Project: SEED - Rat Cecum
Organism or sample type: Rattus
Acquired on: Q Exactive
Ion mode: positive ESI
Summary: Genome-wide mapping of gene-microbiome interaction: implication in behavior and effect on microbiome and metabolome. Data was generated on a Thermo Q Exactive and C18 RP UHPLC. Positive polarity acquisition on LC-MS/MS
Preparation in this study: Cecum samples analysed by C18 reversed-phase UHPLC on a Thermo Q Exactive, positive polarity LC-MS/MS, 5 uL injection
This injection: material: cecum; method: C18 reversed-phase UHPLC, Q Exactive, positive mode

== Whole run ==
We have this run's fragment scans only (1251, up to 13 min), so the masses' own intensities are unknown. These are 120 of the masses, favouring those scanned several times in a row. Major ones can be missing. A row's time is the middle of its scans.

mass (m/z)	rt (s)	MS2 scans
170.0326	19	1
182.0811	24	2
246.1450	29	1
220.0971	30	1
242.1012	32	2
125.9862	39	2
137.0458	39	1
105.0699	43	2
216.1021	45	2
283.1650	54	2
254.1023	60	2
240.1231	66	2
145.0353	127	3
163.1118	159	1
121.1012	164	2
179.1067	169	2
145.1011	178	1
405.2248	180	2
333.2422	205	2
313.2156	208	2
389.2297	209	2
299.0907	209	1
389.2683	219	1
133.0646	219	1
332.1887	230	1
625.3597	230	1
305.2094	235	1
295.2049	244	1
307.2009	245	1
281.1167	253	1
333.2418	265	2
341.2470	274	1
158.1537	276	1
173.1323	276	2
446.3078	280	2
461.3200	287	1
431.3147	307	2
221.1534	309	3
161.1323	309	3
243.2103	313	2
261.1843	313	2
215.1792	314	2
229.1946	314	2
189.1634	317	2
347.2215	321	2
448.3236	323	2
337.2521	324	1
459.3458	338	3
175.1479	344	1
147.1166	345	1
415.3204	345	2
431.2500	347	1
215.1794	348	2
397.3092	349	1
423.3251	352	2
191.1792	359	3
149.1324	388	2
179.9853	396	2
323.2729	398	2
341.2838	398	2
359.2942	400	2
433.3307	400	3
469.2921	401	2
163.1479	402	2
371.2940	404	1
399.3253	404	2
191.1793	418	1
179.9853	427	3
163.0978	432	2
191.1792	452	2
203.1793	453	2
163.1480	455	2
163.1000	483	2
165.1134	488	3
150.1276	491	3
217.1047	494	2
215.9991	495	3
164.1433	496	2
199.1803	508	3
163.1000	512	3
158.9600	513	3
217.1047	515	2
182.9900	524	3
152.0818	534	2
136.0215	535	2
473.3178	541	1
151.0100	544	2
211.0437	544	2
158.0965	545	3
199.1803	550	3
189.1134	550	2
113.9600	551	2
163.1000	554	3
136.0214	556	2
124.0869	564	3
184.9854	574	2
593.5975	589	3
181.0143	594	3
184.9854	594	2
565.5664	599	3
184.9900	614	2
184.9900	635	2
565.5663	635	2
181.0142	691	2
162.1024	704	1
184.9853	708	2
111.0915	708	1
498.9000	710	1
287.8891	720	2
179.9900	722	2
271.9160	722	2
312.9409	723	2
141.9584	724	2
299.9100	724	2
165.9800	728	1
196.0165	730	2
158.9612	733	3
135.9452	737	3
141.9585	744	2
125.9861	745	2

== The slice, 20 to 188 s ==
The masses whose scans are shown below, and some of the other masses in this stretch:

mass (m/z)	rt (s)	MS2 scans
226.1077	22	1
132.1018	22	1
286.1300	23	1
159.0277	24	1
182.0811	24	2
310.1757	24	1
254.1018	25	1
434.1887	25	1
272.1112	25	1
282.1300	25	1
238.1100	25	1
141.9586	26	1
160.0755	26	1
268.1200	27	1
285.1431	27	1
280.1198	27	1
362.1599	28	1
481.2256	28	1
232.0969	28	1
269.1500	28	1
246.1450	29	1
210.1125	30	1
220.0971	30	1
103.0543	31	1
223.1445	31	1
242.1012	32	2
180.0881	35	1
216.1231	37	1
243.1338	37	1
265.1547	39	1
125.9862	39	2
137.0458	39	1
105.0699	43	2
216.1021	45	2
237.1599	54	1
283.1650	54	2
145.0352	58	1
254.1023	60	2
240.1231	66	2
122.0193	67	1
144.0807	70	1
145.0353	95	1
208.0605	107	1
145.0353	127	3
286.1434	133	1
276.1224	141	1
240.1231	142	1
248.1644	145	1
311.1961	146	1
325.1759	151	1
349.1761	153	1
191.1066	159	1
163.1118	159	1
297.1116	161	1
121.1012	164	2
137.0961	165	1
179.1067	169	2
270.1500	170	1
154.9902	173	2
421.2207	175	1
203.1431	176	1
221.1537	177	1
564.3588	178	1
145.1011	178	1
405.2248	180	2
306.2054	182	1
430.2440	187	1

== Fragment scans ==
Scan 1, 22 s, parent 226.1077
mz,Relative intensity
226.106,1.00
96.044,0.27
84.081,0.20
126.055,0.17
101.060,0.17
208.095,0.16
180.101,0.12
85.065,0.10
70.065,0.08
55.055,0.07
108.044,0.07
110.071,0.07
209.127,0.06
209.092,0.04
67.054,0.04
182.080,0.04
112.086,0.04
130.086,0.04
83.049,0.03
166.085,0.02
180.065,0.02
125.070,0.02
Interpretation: Likely formula C11H15NO4 ([M+H]+, ion C11H16NO4+).
Peak assignments: 226.106 C11H16NO4+ (precursor) | 180.101 C10H14NO2+ | 180.065 C9H10NO3+ | 130.086 C6H12NO2+ | 126.055 C6H8NO2+ | 108.044 C6H6NO+ | 101.060 C5H9O2+ | 96.044 C5H6NO+ | 85.065 C5H9O+ | 84.081 C5H10N+ | 83.049 C5H7O+ | 70.065 C4H8N+ | 67.054 C5H7+ | 55.055 C4H7+

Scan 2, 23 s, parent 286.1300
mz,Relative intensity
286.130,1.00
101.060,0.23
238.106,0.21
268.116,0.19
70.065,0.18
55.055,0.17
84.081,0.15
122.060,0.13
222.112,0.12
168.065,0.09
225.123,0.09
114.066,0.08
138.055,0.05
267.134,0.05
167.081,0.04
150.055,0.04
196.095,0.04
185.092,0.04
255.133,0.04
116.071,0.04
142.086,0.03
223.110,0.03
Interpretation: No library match. No confident formula. Small ions: 168.065 C8H10NO3+, 142.086 C7H12NO2+, 138.055 C7H8NO2+, 122.060 C7H8NO+, 116.071 C5H10NO2+, 114.066 C4H8N3O+, 101.060 C5H9O2+, 84.081 C5H10N+, 70.065 C4H8N+, 55.055 C4H7+. Commonly read as 84.081 (lysine or pipecolate immonium), 70.065 (proline immonium), though other structures fit.

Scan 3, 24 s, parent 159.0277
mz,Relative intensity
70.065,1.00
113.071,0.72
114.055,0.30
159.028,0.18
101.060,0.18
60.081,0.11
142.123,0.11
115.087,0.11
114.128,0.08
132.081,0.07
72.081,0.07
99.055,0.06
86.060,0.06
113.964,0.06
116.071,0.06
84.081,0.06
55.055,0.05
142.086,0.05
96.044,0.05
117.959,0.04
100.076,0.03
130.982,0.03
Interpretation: Ion formula C5H4N4NaO+; adduct and structure open. Possibly formed in the source. Some main peaks are unassigned, so the spectrum may be mixed.

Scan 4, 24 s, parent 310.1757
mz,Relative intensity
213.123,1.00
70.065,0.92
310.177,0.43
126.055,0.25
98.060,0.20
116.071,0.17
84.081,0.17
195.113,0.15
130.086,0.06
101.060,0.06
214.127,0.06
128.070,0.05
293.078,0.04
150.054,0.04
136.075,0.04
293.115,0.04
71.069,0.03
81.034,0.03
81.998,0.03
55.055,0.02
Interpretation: Likely Pro-Pro-Pro, O=C(O)C1CCCN1C(=O)C1CCCN1C(=O)C1CCCN1 or a close isomer (C15H23N3O4, [M+H]+). Class: Polypeptides.
Peak assignments: 310.177 C15H24N3O4+ (precursor) | 213.123 C10H17N2O3+ | 195.113 C10H15N2O2+ | 130.086 C6H12NO2+ | 128.070 C6H10NO2+ | 126.055 C6H8NO2+ | 116.071 C5H10NO2+ | 101.060 C5H9O2+ | 98.060 C5H8NO+ | 84.081 C5H10N+ | 70.065 C4H8N+

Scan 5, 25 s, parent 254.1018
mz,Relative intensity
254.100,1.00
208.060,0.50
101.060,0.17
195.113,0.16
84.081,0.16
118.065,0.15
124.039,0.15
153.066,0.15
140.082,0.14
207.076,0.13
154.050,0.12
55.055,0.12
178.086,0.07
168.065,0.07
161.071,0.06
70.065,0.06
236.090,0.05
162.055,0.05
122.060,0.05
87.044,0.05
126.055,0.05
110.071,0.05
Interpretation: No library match. No confident formula. Neutral losses: H2O to 236.090, C2H6O to 208.060. Small ions: 168.065 C8H10NO3+, 154.050 C7H8NO3+, 126.055 C6H8NO2+, 124.039 C6H6NO2+, 122.060 C7H8NO+, 118.065 C8H8N+, 110.071 C5H8N3+, 101.060 C5H9O2+, 87.044 C4H7O2+, 84.081 C5H10N+, 70.065 C4H8N+, 55.055 C4H7+. Commonly read as 84.081 (lysine or pipecolate immonium), though other structures fit.

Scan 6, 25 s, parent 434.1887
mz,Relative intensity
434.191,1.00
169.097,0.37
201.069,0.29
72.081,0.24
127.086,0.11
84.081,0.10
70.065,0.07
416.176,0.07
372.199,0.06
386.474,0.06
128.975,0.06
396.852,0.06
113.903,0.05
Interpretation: Best ion formula, uncertain: C17H32N5O4S2+.
Peak assignments: 434.191 C17H32N5O4S2+ (precursor) | 169.097 C8H13N2O2+ | 128.975 C3HN2O2S+ | 127.086 C6H11N2O+ | 84.081 C5H10N+ | 72.081 C4H10N+ | 70.065 C4H8N+

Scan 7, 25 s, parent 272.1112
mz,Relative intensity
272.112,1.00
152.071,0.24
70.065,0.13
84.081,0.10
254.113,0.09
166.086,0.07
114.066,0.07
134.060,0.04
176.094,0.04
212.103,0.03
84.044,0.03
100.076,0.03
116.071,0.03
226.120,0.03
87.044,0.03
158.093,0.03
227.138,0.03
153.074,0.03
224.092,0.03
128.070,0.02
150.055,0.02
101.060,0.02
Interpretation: Best ion formula, uncertain: C10H19NNaO6+. This ion alone may not settle the call.
Peak assignments: 272.112 C10H19NNaO6+ (precursor) | 166.086 C9H12NO2+ | 152.071 C8H10NO2+ | 150.055 C8H8NO2+ | 134.060 C8H8NO+ | 128.070 C6H10NO2+ | 116.071 C5H10NO2+ | 101.060 C5H9O2+ | 100.076 C5H10NO+ | 87.044 C4H7O2+ | 84.081 C5H10N+ | 84.044 C4H6NO+ | 70.065 C4H8N+

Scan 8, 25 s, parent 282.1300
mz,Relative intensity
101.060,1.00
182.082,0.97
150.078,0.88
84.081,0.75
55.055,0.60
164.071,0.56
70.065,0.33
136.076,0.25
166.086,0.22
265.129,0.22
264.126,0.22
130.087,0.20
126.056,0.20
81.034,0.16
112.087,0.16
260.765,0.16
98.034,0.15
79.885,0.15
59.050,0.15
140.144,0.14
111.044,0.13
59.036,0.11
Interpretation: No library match. No confident formula. Small ions: 130.087 C6H12NO2+, 112.087 C5H10N3+, 111.044 C6H7O2+, 101.060 C5H9O2+, 84.081 C5H10N+, 70.065 C4H8N+, 59.050 C3H7O+, 55.055 C4H7+. Commonly read as 84.081 (lysine or pipecolate immonium), 70.065 (proline immonium), though other structures fit.

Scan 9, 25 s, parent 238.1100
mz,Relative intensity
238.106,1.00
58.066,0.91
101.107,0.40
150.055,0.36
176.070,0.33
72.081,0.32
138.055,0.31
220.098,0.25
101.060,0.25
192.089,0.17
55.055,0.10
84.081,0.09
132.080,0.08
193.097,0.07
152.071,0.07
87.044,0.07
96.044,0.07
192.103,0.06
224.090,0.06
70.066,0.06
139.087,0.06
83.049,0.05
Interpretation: Best ion formula, uncertain: C12H16NO4+.
Peak assignments: 238.106 C12H16NO4+ (precursor) | 220.098 C12H14NO3+ | 192.103 C11H14NO2+ | 176.070 C10H10NO2+ | 152.071 C8H10NO2+ | 150.055 C8H8NO2+ | 138.055 C7H8NO2+ | 132.080 C9H10N+ | 101.060 C5H9O2+ | 96.044 C5H6NO+ | 87.044 C4H7O2+ | 84.081 C5H10N+ | 83.049 C5H7O+ | 72.081 C4H10N+ | 70.066 C4H8N+ | 58.066 C3H8N+ | 55.055 C4H7+

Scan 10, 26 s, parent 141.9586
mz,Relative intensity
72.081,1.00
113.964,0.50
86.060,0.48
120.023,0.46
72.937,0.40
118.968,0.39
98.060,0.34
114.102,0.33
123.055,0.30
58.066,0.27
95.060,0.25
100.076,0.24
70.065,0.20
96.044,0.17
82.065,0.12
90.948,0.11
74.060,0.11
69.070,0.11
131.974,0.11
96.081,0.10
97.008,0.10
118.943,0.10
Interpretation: Reads as iron adduct ion (FeC3H4NO2+). This scan alone may not settle the call.

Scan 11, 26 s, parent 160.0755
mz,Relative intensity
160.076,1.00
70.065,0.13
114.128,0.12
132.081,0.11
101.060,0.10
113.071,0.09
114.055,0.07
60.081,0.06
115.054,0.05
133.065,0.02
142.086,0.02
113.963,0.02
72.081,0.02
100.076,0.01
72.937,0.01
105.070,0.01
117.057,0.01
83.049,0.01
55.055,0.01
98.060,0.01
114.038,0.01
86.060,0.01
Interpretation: Likely formula C10H9NO ([M+H]+, ion C10H10NO+).

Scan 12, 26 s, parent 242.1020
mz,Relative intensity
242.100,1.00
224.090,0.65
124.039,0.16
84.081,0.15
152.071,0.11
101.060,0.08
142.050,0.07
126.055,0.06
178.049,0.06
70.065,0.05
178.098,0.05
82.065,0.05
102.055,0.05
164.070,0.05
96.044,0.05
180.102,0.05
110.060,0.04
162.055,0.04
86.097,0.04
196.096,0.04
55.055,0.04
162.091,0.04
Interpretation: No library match. No confident formula. Small ions: 152.071 C8H10NO2+, 142.050 C6H8NO3+, 126.055 C6H8NO2+, 124.039 C6H6NO2+, 102.055 C4H8NO2+, 101.060 C5H9O2+, 86.097 C5H12N+, 84.081 C5H10N+, 82.065 C5H8N+, 70.065 C4H8N+, 55.055 C4H7+. Commonly read as 84.081 (lysine or pipecolate immonium), though other structures fit.

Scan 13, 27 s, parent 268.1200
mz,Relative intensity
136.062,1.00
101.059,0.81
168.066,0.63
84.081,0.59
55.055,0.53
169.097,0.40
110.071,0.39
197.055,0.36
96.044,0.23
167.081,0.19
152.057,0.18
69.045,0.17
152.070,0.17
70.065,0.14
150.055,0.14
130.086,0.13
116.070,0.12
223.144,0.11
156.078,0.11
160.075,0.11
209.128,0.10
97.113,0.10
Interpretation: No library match. No confident formula. Small ions: 168.066 C8H10NO3+, 136.062 C5H6N5+, 130.086 C6H12NO2+, 116.070 C5H10NO2+, 110.071 C5H8N3+, 101.059 C5H9O2+, 96.044 C5H6NO+, 84.081 C5H10N+, 70.065 C4H8N+, 69.045 C3H5N2+, 55.055 C4H7+. Commonly read as 136.062 (protonated adenine), 110.071 (histidine immonium), 84.081 (lysine or pipecolate immonium), though other structures fit.

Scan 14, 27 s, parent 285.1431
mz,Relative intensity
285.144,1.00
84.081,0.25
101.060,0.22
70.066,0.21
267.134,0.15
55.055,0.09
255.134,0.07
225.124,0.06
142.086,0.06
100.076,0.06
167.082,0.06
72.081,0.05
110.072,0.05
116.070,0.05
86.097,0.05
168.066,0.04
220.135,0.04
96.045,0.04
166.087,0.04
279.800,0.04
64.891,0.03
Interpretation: Likely formula C13H20N2O5 ([M+H]+, ion C13H21N2O5+).
Peak assignments: 285.144 C13H21N2O5+ (precursor) | 267.134 C13H19N2O4+ | 255.134 C12H19N2O4+ | 225.124 C11H17N2O3+ | 168.066 C8H10NO3+ | 167.082 C8H11N2O2+ | 166.087 C9H12NO2+ | 142.086 C7H12NO2+ | 116.070 C5H10NO2+ | 101.060 C5H9O2+ | 100.076 C5H10NO+ | 96.045 C5H6NO+ | 86.097 C5H12N+ | 84.081 C5H10N+ | 72.081 C4H10N+ | 70.066 C4H8N+ | 55.055 C4H7+

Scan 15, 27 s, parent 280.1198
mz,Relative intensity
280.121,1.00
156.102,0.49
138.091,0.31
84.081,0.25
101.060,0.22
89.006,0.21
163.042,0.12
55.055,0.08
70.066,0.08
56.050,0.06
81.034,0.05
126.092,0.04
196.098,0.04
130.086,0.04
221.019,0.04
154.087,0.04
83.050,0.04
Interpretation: Best ion formula, uncertain: C11H22NO5S+.
Peak assignments: 280.121 C11H22NO5S+ (precursor) | 163.042 C6H11O3S+ | 156.102 C8H14NO2+ | 138.091 C8H12NO+ | 130.086 C6H12NO2+ | 126.092 C7H12NO+ | 101.060 C5H9O2+ | 89.006 C3H5OS+ | 84.081 C5H10N+ | 83.050 C5H7O+ | 81.034 C5H5O+ | 70.066 C4H8N+ | 56.050 C3H6N+ | 55.055 C4H7+

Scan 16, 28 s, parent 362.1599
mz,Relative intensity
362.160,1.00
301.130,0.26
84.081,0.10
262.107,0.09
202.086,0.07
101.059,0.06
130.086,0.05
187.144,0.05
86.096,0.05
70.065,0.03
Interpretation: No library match. Ranked ion formulas (unconfirmed): C19H24NO6+, score 0.89. Assuming C19H24NO6+: fragment formulas: 262.107 C14H16NO4+, 202.086 C12H12NO2+, 101.059 C5H9O2+.

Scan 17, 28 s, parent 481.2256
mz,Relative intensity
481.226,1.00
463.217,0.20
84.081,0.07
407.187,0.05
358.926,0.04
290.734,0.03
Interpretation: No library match. No confident formula. Neutral losses: H2O to 463.217. Small ions: 84.081 C5H10N+. Commonly read as 84.081 (lysine or pipecolate immonium), though other structures fit.

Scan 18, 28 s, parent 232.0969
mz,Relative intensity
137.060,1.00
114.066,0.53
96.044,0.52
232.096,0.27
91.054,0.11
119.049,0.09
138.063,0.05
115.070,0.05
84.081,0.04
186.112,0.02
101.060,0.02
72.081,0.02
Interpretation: Best ion formula, uncertain: C13H14NO3+.
Peak assignments: 232.096 C13H14NO3+ (precursor) | 137.060 C8H9O2+ | 119.049 C8H7O+ | 96.044 C5H6NO+ | 91.054 C7H7+
Ranked candidates for C13H14NO3 [M]+: Oc1ccc[n+](CCc2ccc(O)c(O)c2)c1 (in silico): 18% | none of these: 82%

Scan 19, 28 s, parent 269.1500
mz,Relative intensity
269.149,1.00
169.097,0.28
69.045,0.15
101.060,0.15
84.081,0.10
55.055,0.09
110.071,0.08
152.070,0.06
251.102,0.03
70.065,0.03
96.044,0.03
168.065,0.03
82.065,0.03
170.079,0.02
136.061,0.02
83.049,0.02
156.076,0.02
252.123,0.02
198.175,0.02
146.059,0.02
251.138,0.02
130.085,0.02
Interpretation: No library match. Ranked ion formulas (unconfirmed): C13H21N2O4+, score 0.78. Top candidate: [M+H]+ of C13H20N2O4. Assuming C13H21N2O4+: assigned ions: 252.123 C13H18NO4+, 251.138 C13H19N2O3+, 169.097 C8H13N2O2+, 168.065 C8H10NO3+, 152.070 C8H10NO2+, 146.059 C9H8NO+, 101.060 C5H9O2+, 96.044 C5H6NO+, 84.081 C5H10N+, 83.049 C5H7O+, 82.065 C5H8N+, 70.065 C4H8N+, 69.045 C3H5N2+, 55.055 C4H7+.

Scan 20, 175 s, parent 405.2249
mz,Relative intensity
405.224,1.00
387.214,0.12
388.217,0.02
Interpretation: Likely formula C21H34O6 ([M+Na]+, ion C21H34NaO6+).
Peak assignments: 405.224 C21H34NaO6+ (precursor) | 387.214 C21H32NaO5+
Ranked candidates for C21H34O6 [M+Na]+: Sarcostin, CC(O)C1(O)CCC2(O)C3(O)CC=C4CC(O)CCC4(C)C3CC(O)C12C: 16% | CC(O)C1(O)CCC2(O)C3CC=C4CC(O)CCC4(C)C3C(O)C2(O)C1C: 3% | none of these: 81%

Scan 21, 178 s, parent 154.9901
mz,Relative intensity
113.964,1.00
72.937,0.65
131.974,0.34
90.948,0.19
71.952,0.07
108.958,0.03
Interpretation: Likely inorganic or metal-containing ion.

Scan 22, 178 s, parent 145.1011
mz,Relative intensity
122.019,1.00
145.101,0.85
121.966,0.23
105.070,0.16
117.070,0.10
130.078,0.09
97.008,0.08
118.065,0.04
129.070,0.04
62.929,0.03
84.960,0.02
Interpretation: Ion formula C11H13+; adduct and structure open. Possibly formed in the source. Some main peaks are unassigned, so the spectrum may be mixed.

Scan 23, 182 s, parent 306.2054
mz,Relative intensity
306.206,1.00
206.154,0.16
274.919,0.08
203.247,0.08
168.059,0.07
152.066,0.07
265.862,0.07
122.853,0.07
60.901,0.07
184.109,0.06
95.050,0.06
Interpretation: Likely formula C18H27NO3 ([M+H]+, ion C18H28NO3+).

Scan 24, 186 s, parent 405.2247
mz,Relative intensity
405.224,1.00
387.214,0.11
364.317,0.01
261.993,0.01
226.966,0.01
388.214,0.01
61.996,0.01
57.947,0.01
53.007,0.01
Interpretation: Best ion formula, uncertain: C21H34NaO6+.
Peak assignments: 405.224 C21H34NaO6+ (precursor) | 387.214 C21H32NaO5+
Ranked candidates for C21H34O6 [M+Na]+: Stemphyloxin I, CCC(CO)C1C(C)(O)C(=O)C2CC(C)(O)CC(C)C2C1(C)C(=O)C=CO: 17% | Bicycloalternarene B, CC(=CCCC(C)(O)C1CC2=C(CCC(O)C2=O)O1)CCC(O)C(C)(C)O: 6% | Bicycloalternarene A, CC(C)=CCCC(C)(O)C(O)CCC(C)(O)C1CC2=C(CCC(O)C2=O)O1: 4% | none of these: 73%

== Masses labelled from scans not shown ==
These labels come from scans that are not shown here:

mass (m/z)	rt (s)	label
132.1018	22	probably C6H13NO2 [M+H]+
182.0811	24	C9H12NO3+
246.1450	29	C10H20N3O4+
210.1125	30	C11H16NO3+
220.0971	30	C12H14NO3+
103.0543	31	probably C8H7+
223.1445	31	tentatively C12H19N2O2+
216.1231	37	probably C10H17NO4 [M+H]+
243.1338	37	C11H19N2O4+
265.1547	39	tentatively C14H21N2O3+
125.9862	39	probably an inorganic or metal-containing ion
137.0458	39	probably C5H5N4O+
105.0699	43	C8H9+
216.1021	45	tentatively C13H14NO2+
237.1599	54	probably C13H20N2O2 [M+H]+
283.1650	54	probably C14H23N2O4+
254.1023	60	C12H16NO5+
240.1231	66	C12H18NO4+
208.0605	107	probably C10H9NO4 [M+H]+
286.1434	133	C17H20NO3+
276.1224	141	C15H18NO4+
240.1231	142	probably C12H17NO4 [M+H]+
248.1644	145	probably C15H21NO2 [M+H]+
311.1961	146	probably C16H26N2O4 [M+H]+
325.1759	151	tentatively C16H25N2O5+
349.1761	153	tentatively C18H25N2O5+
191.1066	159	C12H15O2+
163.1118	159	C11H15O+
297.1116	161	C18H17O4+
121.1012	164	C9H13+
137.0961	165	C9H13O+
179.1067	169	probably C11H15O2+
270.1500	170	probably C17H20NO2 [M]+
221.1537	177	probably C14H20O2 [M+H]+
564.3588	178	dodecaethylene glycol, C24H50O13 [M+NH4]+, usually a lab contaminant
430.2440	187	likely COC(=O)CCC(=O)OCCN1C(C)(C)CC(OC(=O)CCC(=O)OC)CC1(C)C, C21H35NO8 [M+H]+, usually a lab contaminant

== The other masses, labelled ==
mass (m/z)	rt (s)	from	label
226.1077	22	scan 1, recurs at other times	probably C11H15NO4 [M+H]+ (perhaps background, or a peak's tail)
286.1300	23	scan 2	unknown
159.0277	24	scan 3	probably C5H4N4NaO+ (the spectrum may be mixed)
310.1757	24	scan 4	likely Pro-Pro-Pro or an isomer, C15H23N3O4 [M+H]+
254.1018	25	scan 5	unknown
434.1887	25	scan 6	tentatively C17H32N5O4S2+
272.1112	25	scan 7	tentatively C10H19NNaO6+
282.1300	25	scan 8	unknown
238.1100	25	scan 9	tentatively C12H16NO4+
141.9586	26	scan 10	probably an iron adduct ion
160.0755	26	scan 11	probably C10H9NO [M+H]+
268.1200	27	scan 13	unknown
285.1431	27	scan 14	probably C13H20N2O5 [M+H]+
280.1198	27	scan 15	tentatively C11H22NO5S+
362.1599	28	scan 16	unknown
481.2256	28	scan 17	unknown
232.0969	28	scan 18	tentatively C13H14NO3+
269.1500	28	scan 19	unknown
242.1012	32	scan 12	unknown
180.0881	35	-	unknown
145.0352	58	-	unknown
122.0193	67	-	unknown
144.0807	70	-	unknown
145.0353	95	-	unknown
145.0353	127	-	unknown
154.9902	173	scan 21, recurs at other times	probably an inorganic or metal-containing ion (perhaps background, or a peak's tail)
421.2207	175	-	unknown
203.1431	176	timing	probably [M+H-H2O]+ of the molecule that gives 221.1537 (C14H20O2)
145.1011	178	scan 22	probably C11H13+ (the spectrum may be mixed)
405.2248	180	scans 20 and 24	probably C21H34O6 [M+Na]+
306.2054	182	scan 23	probably C18H27NO3 [M+H]+

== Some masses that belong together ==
- At 177 s, 2 masses probably come from one molecule, C14H20O2: 221.1537 [M+H]+ and 203.1431 [M+H-H2O]+.